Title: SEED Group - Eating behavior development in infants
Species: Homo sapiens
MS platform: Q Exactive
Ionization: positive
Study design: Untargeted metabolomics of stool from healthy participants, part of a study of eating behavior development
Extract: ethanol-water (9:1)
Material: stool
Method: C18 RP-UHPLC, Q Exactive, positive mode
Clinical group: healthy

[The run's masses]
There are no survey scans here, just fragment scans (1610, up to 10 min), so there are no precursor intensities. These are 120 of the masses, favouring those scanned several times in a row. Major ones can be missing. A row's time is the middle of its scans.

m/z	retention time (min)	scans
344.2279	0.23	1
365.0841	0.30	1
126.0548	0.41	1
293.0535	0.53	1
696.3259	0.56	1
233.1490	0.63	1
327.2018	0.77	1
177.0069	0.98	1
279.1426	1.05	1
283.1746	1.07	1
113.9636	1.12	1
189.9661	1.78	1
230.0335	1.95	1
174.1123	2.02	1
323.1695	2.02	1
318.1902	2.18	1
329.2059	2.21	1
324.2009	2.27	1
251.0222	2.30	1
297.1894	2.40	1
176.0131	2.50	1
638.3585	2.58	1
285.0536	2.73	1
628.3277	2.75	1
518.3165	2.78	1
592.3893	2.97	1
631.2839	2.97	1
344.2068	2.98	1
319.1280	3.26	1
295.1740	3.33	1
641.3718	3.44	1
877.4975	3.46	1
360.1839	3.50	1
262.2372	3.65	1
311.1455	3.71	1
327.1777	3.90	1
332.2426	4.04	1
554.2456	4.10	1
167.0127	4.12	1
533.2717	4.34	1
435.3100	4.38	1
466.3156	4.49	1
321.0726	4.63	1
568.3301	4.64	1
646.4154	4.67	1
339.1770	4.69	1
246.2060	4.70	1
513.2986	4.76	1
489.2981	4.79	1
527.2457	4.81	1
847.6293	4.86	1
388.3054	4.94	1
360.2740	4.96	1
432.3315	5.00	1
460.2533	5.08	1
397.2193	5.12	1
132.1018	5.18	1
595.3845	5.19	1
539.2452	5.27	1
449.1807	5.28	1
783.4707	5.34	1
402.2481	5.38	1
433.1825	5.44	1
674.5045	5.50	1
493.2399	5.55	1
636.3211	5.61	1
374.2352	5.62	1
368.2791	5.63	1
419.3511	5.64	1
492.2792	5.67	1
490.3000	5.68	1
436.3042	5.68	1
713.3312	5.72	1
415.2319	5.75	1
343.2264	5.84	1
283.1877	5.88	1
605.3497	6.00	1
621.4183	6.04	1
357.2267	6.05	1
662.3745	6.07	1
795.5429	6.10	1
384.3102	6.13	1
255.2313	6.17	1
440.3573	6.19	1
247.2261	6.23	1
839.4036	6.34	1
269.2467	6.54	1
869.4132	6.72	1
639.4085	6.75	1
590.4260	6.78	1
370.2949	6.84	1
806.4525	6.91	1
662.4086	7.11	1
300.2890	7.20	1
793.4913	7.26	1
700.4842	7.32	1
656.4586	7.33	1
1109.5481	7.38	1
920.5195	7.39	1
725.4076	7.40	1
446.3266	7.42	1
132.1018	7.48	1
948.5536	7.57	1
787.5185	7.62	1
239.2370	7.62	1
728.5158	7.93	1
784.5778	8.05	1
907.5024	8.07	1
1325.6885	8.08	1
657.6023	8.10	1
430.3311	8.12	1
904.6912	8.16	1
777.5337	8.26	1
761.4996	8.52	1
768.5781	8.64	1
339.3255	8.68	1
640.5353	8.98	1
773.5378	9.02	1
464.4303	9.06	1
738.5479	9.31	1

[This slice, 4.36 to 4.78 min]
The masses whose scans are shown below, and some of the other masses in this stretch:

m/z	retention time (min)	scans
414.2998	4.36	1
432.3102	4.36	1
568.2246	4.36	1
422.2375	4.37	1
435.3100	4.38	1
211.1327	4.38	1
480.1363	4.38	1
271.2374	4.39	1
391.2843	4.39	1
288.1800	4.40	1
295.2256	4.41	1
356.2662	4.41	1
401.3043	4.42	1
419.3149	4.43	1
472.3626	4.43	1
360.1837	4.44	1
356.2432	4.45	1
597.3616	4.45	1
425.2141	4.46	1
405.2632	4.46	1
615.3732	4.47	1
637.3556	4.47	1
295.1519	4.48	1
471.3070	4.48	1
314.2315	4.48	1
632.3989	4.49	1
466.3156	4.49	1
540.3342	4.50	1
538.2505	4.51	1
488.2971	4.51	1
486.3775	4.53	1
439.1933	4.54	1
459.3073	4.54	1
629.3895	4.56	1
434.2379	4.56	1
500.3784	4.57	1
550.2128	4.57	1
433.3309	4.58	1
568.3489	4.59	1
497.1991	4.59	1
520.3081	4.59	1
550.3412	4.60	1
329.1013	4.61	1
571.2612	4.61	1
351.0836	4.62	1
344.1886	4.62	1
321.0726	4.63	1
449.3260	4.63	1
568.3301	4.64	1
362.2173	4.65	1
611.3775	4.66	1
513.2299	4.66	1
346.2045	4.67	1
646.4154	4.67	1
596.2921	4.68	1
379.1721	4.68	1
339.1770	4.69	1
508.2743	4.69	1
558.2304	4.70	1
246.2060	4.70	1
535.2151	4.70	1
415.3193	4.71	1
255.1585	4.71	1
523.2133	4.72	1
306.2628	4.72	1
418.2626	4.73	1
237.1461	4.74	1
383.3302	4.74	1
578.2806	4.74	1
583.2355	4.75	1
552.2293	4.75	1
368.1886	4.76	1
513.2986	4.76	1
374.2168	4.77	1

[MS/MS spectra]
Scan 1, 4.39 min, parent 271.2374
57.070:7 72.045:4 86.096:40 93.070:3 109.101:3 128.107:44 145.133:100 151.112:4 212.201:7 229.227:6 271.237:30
C15H31N2O2+; most likely C15H30N2O2 as [M+H]+. No structure assigned.
Ranked candidates for C15H30N2O2 [M+H]+:
CCCCCCCC(=O)NCCCCCNC(C)=O (in silico): 0.22
other: 0.78
Peak formulas, by exact mass:
57.070 C4H9+
72.045 C3H6NO+
86.096 C5H12N+
128.107 C7H14NO+
145.133 C7H17N2O+
212.201 C13H26NO+
229.227 C13H29N2O+
271.237 C15H31N2O2+ precursor

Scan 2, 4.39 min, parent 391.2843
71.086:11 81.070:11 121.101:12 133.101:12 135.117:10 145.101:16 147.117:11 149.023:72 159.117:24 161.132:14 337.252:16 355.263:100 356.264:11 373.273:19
Composition C24H39O4+; not identified further. Likely class: Steroids and steroid derivatives.
Peak formulas, by exact mass:
71.086 C5H11+
81.070 C6H9+
135.117 C10H15+
145.101 C11H13+
147.117 C11H15+
149.023 C8H5O3+
159.117 C12H15+
161.132 C12H17+
337.252 C24H33O+
355.263 C24H35O2+
373.273 C24H37O3+

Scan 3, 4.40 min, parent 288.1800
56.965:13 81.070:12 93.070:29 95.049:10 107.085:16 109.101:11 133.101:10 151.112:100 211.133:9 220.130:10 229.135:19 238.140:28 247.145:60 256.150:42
C14H26NO5+; most likely C14H22O5 as [M+NH4]+. No structure assigned.
Peak formulas, by exact mass:
81.070 C6H9+
93.070 C7H9+
95.049 C6H7O+
107.085 C8H11+
109.101 C8H13+
151.112 C10H15O+
211.133 C12H19O3+

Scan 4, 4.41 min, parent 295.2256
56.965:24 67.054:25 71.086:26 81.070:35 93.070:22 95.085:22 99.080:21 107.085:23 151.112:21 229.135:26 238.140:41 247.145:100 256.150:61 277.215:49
Tentative composition C18H31O3+.
Peak formulas, by exact mass:
67.054 C5H7+
71.086 C5H11+
81.070 C6H9+
93.070 C7H9+
95.085 C7H11+
99.080 C6H11O+
107.085 C8H11+
151.112 C10H15O+
277.215 C18H29O2+

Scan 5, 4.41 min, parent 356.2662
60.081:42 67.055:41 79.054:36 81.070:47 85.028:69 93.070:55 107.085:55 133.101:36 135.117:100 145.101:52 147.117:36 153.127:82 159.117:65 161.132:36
Fragments with one fitting formula: 161.132 C12H17+, 159.117 C12H15+, 153.127 C10H17O+, 147.117 C11H15+, 145.101 C11H13+, 135.117 C10H15+, 107.085 C8H11+, 93.070 C7H9+, 85.028 C4H5O2+, 81.070 C6H9+, 79.054 C6H7+, 67.055 C5H7+, 60.081 C3H10N+. Possible markers: 85.028 (the acylcarnitine marker). No formula scored well. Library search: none.

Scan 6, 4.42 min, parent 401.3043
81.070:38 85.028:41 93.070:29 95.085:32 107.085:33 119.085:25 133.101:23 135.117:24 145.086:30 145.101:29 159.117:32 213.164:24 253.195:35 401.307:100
Composition C26H41O3+; not identified further. Likely class: Steroids and steroid derivatives.
Peak formulas, by exact mass:
81.070 C6H9+
85.028 C4H5O2+
93.070 C7H9+
95.085 C7H11+
107.085 C8H11+
119.085 C9H11+
135.117 C10H15+
145.086 C7H13O3+
145.101 C11H13+
159.117 C12H15+
213.164 C16H21+
253.195 C19H25+
401.307 C26H41O3+ precursor

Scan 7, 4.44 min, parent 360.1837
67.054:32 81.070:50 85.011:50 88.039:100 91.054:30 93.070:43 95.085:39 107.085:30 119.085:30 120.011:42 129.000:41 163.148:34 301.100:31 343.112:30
Tentative composition C17H30NO5S+.
Peak formulas, by exact mass:
67.054 C5H7+
81.070 C6H9+
85.011 C4H5S+
88.039 C3H6NO2+
91.054 C7H7+
93.070 C7H9+
95.085 C7H11+
107.085 C8H11+
119.085 C9H11+
120.011 C3H6NO2S+
129.000 C5H5O2S+
163.148 C12H19+

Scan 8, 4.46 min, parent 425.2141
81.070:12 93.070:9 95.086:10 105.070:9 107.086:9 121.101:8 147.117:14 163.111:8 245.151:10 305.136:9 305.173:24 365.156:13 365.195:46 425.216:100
Mass differences fit C2H4O2 to 365.195, C6H12O6 to 245.151. Fragments with one fitting formula: 147.117 C11H15+, 107.086 C8H11+, 105.070 C8H9+, 95.086 C7H11+, 93.070 C7H9+, 81.070 C6H9+. No formula scored well. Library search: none.

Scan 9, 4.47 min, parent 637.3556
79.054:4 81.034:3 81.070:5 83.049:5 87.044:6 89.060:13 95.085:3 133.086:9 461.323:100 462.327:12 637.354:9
C32H54NaO11+; most likely C32H54O11 as [M+Na]+. No structure assigned. Likely class: Steroids and steroid derivatives. This ion alone may not settle the call.
Peak formulas, by exact mass:
79.054 C6H7+
81.070 C6H9+
83.049 C5H7O+
87.044 C4H7O2+
89.060 C4H9O2+
461.323 C26H46NaO5+
637.354 C32H54NaO11+ precursor

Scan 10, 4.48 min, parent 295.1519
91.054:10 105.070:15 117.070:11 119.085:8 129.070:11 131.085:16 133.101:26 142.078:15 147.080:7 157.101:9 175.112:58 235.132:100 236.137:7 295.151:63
Mass differences fit C2H4O2 to 235.132. Fragments with one fitting formula: 157.101 C12H13+, 131.085 C10H11+, 129.070 C10H9+, 119.085 C9H11+, 117.070 C9H9+, 105.070 C8H9+, 91.054 C7H7+. No formula scored well. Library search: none. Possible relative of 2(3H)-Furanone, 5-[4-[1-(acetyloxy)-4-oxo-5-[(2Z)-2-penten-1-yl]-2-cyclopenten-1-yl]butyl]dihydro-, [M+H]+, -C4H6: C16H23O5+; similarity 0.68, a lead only.

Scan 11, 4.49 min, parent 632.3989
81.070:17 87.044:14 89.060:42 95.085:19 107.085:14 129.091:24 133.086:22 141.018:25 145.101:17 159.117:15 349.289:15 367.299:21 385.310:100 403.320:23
Appears at about the same time as scan 9, and the two masses fit one molecule, C32H54O11, as [M+Na]+ there and [M+NH4]+ here. So this ion is probably C32H58NO11+.
Peak formulas, by exact mass:
81.070 C6H9+
87.044 C4H7O2+
89.060 C4H9O2+
95.085 C7H11+
107.085 C8H11+
129.091 C7H13O2+
141.018 C6H5O4+
145.101 C11H13+
159.117 C12H15+
403.320 C26H43O3+

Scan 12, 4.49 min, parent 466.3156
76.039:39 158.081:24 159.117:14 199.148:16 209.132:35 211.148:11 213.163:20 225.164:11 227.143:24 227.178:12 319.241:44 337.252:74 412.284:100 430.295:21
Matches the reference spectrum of glycocholic acid. Formula C26H43NO6, ion [M+H]+, structure CC(CCC(=O)NCC(=O)O)C1CCC2C3C(O)CC4CC(O)CCC4(C)C3CC(O)C12C. Compound class: Lipids and lipid-like molecules > Steroids and steroid derivatives.
Peak formulas, by exact mass:
76.039 C2H6NO2+
158.081 C7H12NO3+
159.117 C12H15+
199.148 C15H19+
209.132 C16H17+
211.148 C16H19+
213.163 C16H21+
225.164 C17H21+
227.143 C16H19O+
227.178 C17H23+
319.241 C24H31+
337.252 C24H33O+
412.284 C26H38NO3+
430.295 C26H40NO4+

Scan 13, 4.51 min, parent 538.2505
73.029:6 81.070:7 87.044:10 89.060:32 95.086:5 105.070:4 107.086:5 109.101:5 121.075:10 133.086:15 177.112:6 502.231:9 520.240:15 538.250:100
Mass differences fit H2O to 520.240, 2 H2O to 502.231. Fragments with one fitting formula: 109.101 C8H13+, 107.086 C8H11+, 105.070 C8H9+, 95.086 C7H11+, 89.060 C4H9O2+, 87.044 C4H7O2+, 81.070 C6H9+, 73.029 C3H5O2+. Possible markers: 89.060 (polyethylene glycol unit). Formula candidates: C27H37N3NaO7+, score 0.21. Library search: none.

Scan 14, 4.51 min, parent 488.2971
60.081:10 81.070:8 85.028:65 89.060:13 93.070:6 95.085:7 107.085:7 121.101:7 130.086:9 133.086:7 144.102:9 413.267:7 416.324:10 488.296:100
Comes out with scan 12, and the two masses fit one molecule, C26H43NO6, as [M+H]+ there and [M+Na]+ here. That would make the ion C26H43NNaO6+.
Peak formulas, by exact mass:
60.081 C3H10N+
81.070 C6H9+
85.028 C4H5O2+
93.070 C7H9+
95.085 C7H11+
107.085 C8H11+
130.086 C6H12NO2+
144.102 C7H14NO2+
413.267 C24H38NaO4+
488.296 C26H43NNaO6+ precursor

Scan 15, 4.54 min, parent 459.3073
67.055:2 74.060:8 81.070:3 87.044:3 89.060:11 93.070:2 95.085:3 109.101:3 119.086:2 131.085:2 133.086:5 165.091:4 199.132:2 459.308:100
Fragments with one fitting formula: 131.085 C10H11+, 119.086 C9H11+, 109.101 C8H13+, 95.085 C7H11+, 93.070 C7H9+, 89.060 C4H9O2+, 87.044 C4H7O2+, 81.070 C6H9+, 74.060 C3H8NO+, 67.055 C5H7+. Possible markers: 89.060 (polyethylene glycol unit). Formula candidates: C23H43N2O7+, score 0.11. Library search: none.

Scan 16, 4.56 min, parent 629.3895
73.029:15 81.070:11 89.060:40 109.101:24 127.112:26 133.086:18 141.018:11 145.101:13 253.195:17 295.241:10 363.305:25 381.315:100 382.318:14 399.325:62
C33H57O11+; most likely C33H56O11 as [M+H]+. No structure assigned. Likely class: Steroids and steroid derivatives.
Peak formulas, by exact mass:
73.029 C3H5O2+
81.070 C6H9+
89.060 C4H9O2+
109.101 C8H13+
127.112 C8H15O+
141.018 C6H5O4+
145.101 C11H13+
253.195 C19H25+
295.241 C22H31+
399.325 C27H43O2+

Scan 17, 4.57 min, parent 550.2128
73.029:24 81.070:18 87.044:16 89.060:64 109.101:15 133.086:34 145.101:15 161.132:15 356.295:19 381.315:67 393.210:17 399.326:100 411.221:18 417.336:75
Fragments with one fitting formula: 161.132 C12H17+, 145.101 C11H13+, 109.101 C8H13+, 89.060 C4H9O2+, 87.044 C4H7O2+, 81.070 C6H9+, 73.029 C3H5O2+. Possible markers: 89.060 (polyethylene glycol unit). No formula scored well. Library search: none.

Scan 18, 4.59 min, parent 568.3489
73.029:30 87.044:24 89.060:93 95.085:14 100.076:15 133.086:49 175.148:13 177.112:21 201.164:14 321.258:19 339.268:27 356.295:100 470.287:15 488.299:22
C30H50NO9+; most likely C30H49NO9 as [M+H]+. No structure assigned. Likely class: Steroids and steroid derivatives.
Ranked candidates for C30H49NO9 [M+H]+:
CC(CCC(N)=O)C1CCC2C3C(O)CC4CC(OC5OC(C(=O)O)C(O)C(O)C5O)CCC4(C)C3CCC12C (in silico): 0.12
other: 0.88
Peak formulas, by exact mass:
73.029 C3H5O2+
87.044 C4H7O2+
89.060 C4H9O2+
95.085 C7H11+
100.076 C5H10NO+
175.148 C13H19+
177.112 C8H17O4+
201.164 C15H21+
339.268 C24H35O+
356.295 C24H38NO+
470.287 C25H42O8+•
488.299 C28H42NO6+

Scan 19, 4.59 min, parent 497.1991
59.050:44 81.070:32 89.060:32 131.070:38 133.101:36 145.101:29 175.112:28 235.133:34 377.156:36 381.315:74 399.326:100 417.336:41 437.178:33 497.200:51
Tentative composition C22H34NaO11+.
Peak formulas, by exact mass:
59.050 C3H7O+
81.070 C6H9+
89.060 C4H9O2+
131.070 C6H11O3+
145.101 C11H13+
175.112 C12H15O+
235.133 C14H19O3+
377.156 C18H26NaO7+
437.178 C20H30NaO9+
497.200 C22H34NaO11+ precursor

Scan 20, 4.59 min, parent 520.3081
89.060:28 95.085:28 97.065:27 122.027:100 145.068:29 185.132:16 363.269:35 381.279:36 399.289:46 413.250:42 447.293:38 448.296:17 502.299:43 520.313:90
Mass differences fit H2O to 502.299. Fragments with one fitting formula: 97.065 C6H9O+, 95.085 C7H11+, 89.060 C4H9O2+. Possible markers: 89.060 (polyethylene glycol unit). No formula scored well. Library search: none.

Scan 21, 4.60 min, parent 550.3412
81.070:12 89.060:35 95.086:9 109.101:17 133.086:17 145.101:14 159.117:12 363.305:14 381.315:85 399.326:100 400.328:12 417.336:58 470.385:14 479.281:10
Composition C27H52NO8S+; not identified further.

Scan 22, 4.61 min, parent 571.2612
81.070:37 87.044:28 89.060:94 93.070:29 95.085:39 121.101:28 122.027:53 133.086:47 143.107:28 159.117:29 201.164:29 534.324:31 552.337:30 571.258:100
Fragments with one fitting formula: 159.117 C12H15+, 143.107 C8H15O2+, 95.085 C7H11+, 93.070 C7H9+, 89.060 C4H9O2+, 87.044 C4H7O2+, 81.070 C6H9+. Possible markers: 89.060 (polyethylene glycol unit). No formula scored well. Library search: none.

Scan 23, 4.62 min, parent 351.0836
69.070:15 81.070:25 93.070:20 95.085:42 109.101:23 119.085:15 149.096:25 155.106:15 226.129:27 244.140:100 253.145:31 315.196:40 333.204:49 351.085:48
Fragments with one fitting formula: 149.096 C10H13O+, 119.085 C9H11+, 109.101 C8H13+, 95.085 C7H11+, 93.070 C7H9+, 81.070 C6H9+, 69.070 C5H9+. No formula scored well. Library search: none.

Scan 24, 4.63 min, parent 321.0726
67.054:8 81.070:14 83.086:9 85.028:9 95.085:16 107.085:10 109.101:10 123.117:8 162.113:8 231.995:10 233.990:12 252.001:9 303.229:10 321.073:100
Fragments with one fitting formula: 123.117 C9H15+, 109.101 C8H13+, 107.085 C8H11+, 95.085 C7H11+, 85.028 C4H5O2+, 83.086 C6H11+, 81.070 C6H9+, 67.054 C5H7+. Formula candidates: C15H17N2O2S2+, score 0.13. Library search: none.

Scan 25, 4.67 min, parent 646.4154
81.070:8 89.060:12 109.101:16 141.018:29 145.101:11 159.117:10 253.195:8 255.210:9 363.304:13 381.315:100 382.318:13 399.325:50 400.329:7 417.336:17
C33H60NO11+; most likely C33H56O11 as [M+NH4]+. No structure assigned.

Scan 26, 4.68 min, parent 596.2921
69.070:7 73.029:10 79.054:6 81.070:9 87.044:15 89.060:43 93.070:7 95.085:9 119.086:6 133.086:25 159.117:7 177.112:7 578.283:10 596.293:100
Tentative composition C26H46NO14+. This ion alone may not settle the call.
Peak formulas, by exact mass:
69.070 C5H9+
73.029 C3H5O2+
79.054 C6H7+
81.070 C6H9+
87.044 C4H7O2+
89.060 C4H9O2+
93.070 C7H9+
95.085 C7H11+
119.086 C9H11+
159.117 C12H15+
177.112 C8H17O4+
578.283 C26H44NO13+
596.293 C26H46NO14+ precursor

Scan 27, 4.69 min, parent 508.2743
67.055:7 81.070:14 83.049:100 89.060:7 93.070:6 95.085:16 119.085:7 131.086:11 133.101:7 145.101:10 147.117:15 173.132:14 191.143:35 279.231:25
C23H42NO11+; most likely C23H38O11 as [M+NH4]+. No structure assigned.
Peak formulas, by exact mass:
67.055 C5H7+
81.070 C6H9+
83.049 C5H7O+
89.060 C4H9O2+
93.070 C7H9+
95.085 C7H11+
119.085 C9H11+
131.086 C10H11+
145.101 C11H13+
147.117 C11H15+
173.132 C13H17+
191.143 C13H19O+
279.231 C18H31O2+

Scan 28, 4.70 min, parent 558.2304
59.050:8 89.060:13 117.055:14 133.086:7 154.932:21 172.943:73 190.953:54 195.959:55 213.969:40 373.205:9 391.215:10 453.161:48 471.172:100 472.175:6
Fragments with one fitting formula: 117.055 C5H9O3+, 89.060 C4H9O2+, 59.050 C3H7O+. No formula scored well. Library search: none.

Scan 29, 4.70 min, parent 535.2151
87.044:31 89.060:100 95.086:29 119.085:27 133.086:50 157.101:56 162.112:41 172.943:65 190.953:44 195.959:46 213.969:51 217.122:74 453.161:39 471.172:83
Fragments with one fitting formula: 162.112 C7H16NO3+, 157.101 C12H13+, 119.085 C9H11+, 95.086 C7H11+, 89.060 C4H9O2+, 87.044 C4H7O2+. Possible markers: 89.060 (polyethylene glycol unit). No formula scored well. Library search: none.

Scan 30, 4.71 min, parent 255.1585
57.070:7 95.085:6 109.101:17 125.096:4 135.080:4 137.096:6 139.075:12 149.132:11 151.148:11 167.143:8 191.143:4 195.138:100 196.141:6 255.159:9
Composition C14H23O4+; not identified further.
Peak formulas, by exact mass:
57.070 C4H9+
95.085 C7H11+
109.101 C8H13+
125.096 C8H13O+
137.096 C9H13O+
139.075 C8H11O2+
149.132 C11H17+
151.148 C11H19+
167.143 C11H19O+
195.138 C12H19O2+
255.159 C14H23O4+ precursor

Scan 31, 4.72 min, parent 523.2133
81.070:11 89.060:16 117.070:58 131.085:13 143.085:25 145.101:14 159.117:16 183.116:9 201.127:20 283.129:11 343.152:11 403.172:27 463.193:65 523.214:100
C24H36NaO11+; most likely C24H36O11 as [M+Na]+. No structure assigned.
Peak formulas, by exact mass:
81.070 C6H9+
89.060 C4H9O2+
117.070 C9H9+
131.085 C10H11+
143.085 C11H11+
145.101 C11H13+
159.117 C12H15+
183.116 C14H15+
201.127 C14H17O+
283.129 C16H20NaO3+
343.152 C18H24NaO5+
403.172 C20H28NaO7+
463.193 C22H32NaO9+
523.214 C24H36NaO11+ precursor

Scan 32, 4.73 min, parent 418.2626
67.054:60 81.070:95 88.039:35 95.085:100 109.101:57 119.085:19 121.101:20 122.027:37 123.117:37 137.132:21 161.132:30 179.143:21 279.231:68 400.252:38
C21H40NO5S+; most likely C21H39NO5S as [M+H]+. No structure assigned.
Ranked candidates for C21H39NO5S [M+H]+:
CCCCCC(O)C(CC=CCCCCCCCC(=O)O)SCC(N)C(=O)O (in silico): 0.12
other: 0.88
Peak formulas, by exact mass:
67.054 C5H7+
81.070 C6H9+
88.039 C3H6NO2+
95.085 C7H11+
109.101 C8H13+
119.085 C9H11+
122.027 C3H8NO2S+
123.117 C9H15+
137.132 C10H17+
161.132 C12H17+
179.143 C12H19O+
279.231 C18H31O2+
400.252 C21H38NO4S+

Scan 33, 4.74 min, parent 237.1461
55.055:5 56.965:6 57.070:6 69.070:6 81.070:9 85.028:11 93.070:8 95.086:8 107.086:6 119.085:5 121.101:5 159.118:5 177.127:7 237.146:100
Fragments with one fitting formula: 95.086 C7H11+, 85.028 C4H5O2+, 81.070 C6H9+, 69.070 C5H9+, 57.070 C4H9+, 55.055 C4H7+. No formula scored well. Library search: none.

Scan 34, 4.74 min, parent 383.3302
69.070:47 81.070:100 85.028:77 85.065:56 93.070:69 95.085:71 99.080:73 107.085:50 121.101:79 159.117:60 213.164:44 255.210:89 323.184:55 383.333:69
Composition C27H43O+; not identified further. Likely class: Steroids and steroid derivatives.
Peak formulas, by exact mass:
69.070 C5H9+
81.070 C6H9+
85.065 C5H9O+
93.070 C7H9+
95.085 C7H11+
99.080 C6H11O+
107.085 C8H11+
159.117 C12H15+
213.164 C16H21+
255.210 C19H27+
383.333 C27H43O+ precursor

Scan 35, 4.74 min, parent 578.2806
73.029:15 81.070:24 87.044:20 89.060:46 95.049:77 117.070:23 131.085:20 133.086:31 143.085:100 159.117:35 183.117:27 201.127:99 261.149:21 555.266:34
C26H44NO13+; most likely C26H40O13 as [M+NH4]+. No structure assigned.
Peak formulas, by exact mass:
73.029 C3H5O2+
81.070 C6H9+
87.044 C4H7O2+
89.060 C4H9O2+
95.049 C6H7O+
117.070 C9H9+
131.085 C10H11+
143.085 C11H11+
159.117 C12H15+
183.117 C14H15+
201.127 C14H17O+
261.149 C16H21O3+

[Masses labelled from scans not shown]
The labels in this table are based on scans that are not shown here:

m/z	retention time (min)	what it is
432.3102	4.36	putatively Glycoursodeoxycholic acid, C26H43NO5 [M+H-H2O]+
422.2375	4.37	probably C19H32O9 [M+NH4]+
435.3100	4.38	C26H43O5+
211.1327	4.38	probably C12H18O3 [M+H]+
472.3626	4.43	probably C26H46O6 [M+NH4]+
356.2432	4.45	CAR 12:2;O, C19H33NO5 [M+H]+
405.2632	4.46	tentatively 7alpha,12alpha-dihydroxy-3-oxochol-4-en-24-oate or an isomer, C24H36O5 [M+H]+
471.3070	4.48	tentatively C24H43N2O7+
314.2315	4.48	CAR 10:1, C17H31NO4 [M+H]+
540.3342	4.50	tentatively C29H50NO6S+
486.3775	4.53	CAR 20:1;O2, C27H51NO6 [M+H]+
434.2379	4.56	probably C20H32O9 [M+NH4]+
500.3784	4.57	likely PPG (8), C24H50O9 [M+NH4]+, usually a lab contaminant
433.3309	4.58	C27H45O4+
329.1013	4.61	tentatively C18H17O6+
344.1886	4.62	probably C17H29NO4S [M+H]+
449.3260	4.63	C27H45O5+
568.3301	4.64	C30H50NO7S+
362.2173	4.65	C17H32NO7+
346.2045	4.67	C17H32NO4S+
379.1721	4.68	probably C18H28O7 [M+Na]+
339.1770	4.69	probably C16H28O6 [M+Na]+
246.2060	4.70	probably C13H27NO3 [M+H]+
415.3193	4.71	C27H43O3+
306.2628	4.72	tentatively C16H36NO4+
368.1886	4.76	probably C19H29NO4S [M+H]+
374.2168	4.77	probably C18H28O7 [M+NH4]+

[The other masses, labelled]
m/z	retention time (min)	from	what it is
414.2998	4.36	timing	probably [M+H-2H2O]+ of the molecule that gives 432.3102 (putatively Glycoursodeoxycholic acid)
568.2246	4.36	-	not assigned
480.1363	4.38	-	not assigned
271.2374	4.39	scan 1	probably C15H30N2O2 [M+H]+
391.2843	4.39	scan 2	C24H39O4+
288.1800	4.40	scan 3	probably C14H22O5 [M+NH4]+
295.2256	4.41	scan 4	tentatively C18H31O3+
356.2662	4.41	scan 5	not assigned
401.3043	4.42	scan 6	C26H41O3+
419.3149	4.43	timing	probably [M+H-2H2O]+ of the molecule that gives 472.3626 (C26H46O6)
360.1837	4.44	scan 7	tentatively C17H30NO5S+
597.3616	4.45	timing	probably [M+H-H2O]+ of the molecule that gives 632.3989 (C32H54O11)
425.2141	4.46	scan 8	not assigned
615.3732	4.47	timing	probably [M+H]+ of the molecule that gives 632.3989 (C32H54O11)
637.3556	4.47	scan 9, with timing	probably [M+Na]+ of the molecule that gives 632.3989 (C32H54O11)
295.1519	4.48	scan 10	not assigned
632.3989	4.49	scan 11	probably C32H54O11 [M+NH4]+
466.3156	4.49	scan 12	putatively glycocholic acid, C26H43NO6 [M+H]+
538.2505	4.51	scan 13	not assigned
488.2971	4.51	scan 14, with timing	probably [M+Na]+ of the molecule that gives 466.3156 (putatively glycocholic acid)
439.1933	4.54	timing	probably [M+Na]+ of the molecule that gives 434.2379 (C20H32O9)
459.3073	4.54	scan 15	not assigned
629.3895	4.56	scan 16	probably C33H56O11 [M+H]+
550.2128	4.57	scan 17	not assigned
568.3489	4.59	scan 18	probably C30H49NO9 [M+H]+
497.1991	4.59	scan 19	tentatively C22H34NaO11+
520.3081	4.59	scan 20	not assigned
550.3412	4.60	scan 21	probably C27H52NO8S+
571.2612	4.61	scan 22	not assigned
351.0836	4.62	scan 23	not assigned
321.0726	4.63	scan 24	not assigned
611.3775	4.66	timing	probably [M+H-H2O]+ of the molecule that gives 646.4154 (C33H56O11)
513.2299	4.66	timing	probably [M+Na]+ of the molecule that gives 508.2743 (C23H38O11)
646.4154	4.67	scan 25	probably C33H56O11 [M+NH4]+
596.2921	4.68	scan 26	tentatively C26H46NO14+
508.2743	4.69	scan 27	probably C23H38O11 [M+NH4]+
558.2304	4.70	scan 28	not assigned
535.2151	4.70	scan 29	not assigned
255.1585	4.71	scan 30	C14H23O4+
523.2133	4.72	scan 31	probably C24H36O11 [M+Na]+
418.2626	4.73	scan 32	probably C21H39NO5S [M+H]+
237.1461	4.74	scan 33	not assigned
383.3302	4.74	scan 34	C27H43O+
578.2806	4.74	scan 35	probably C26H40O13 [M+NH4]+
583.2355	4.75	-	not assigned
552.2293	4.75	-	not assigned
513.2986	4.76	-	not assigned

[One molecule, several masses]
- At 4.36 min, 2 masses probably come from one molecule, putatively Glycoursodeoxycholic acid (C26H43NO5): 432.3102 [M+H-H2O]+ and 414.2998 [M+H-2H2O]+.
- At 4.43 min, 2 masses probably come from one molecule, C26H46O6: 472.3626 [M+NH4]+ and 419.3149 [M+H-2H2O]+.
- At 4.49 min, 4 masses probably come from one molecule, C32H54O11: 632.3989 [M+NH4]+, 615.3732 [M+H]+, 637.3556 [M+Na]+ and 597.3616 [M+H-H2O]+.
- At 4.49 min, 2 masses probably come from one molecule, putatively glycocholic acid (C26H43NO6): 466.3156 [M+H]+ and 488.2971 [M+Na]+.
- At 4.56 min, 2 masses probably come from one molecule, C20H32O9: 434.2379 [M+NH4]+ and 439.1933 [M+Na]+.
- At 4.67 min, 2 masses probably come from one molecule, C33H56O11: 646.4154 [M+NH4]+ and 611.3775 [M+H-H2O]+.
- At 4.69 min, 2 masses probably come from one molecule, C23H38O11: 508.2743 [M+NH4]+ and 513.2299 [M+Na]+.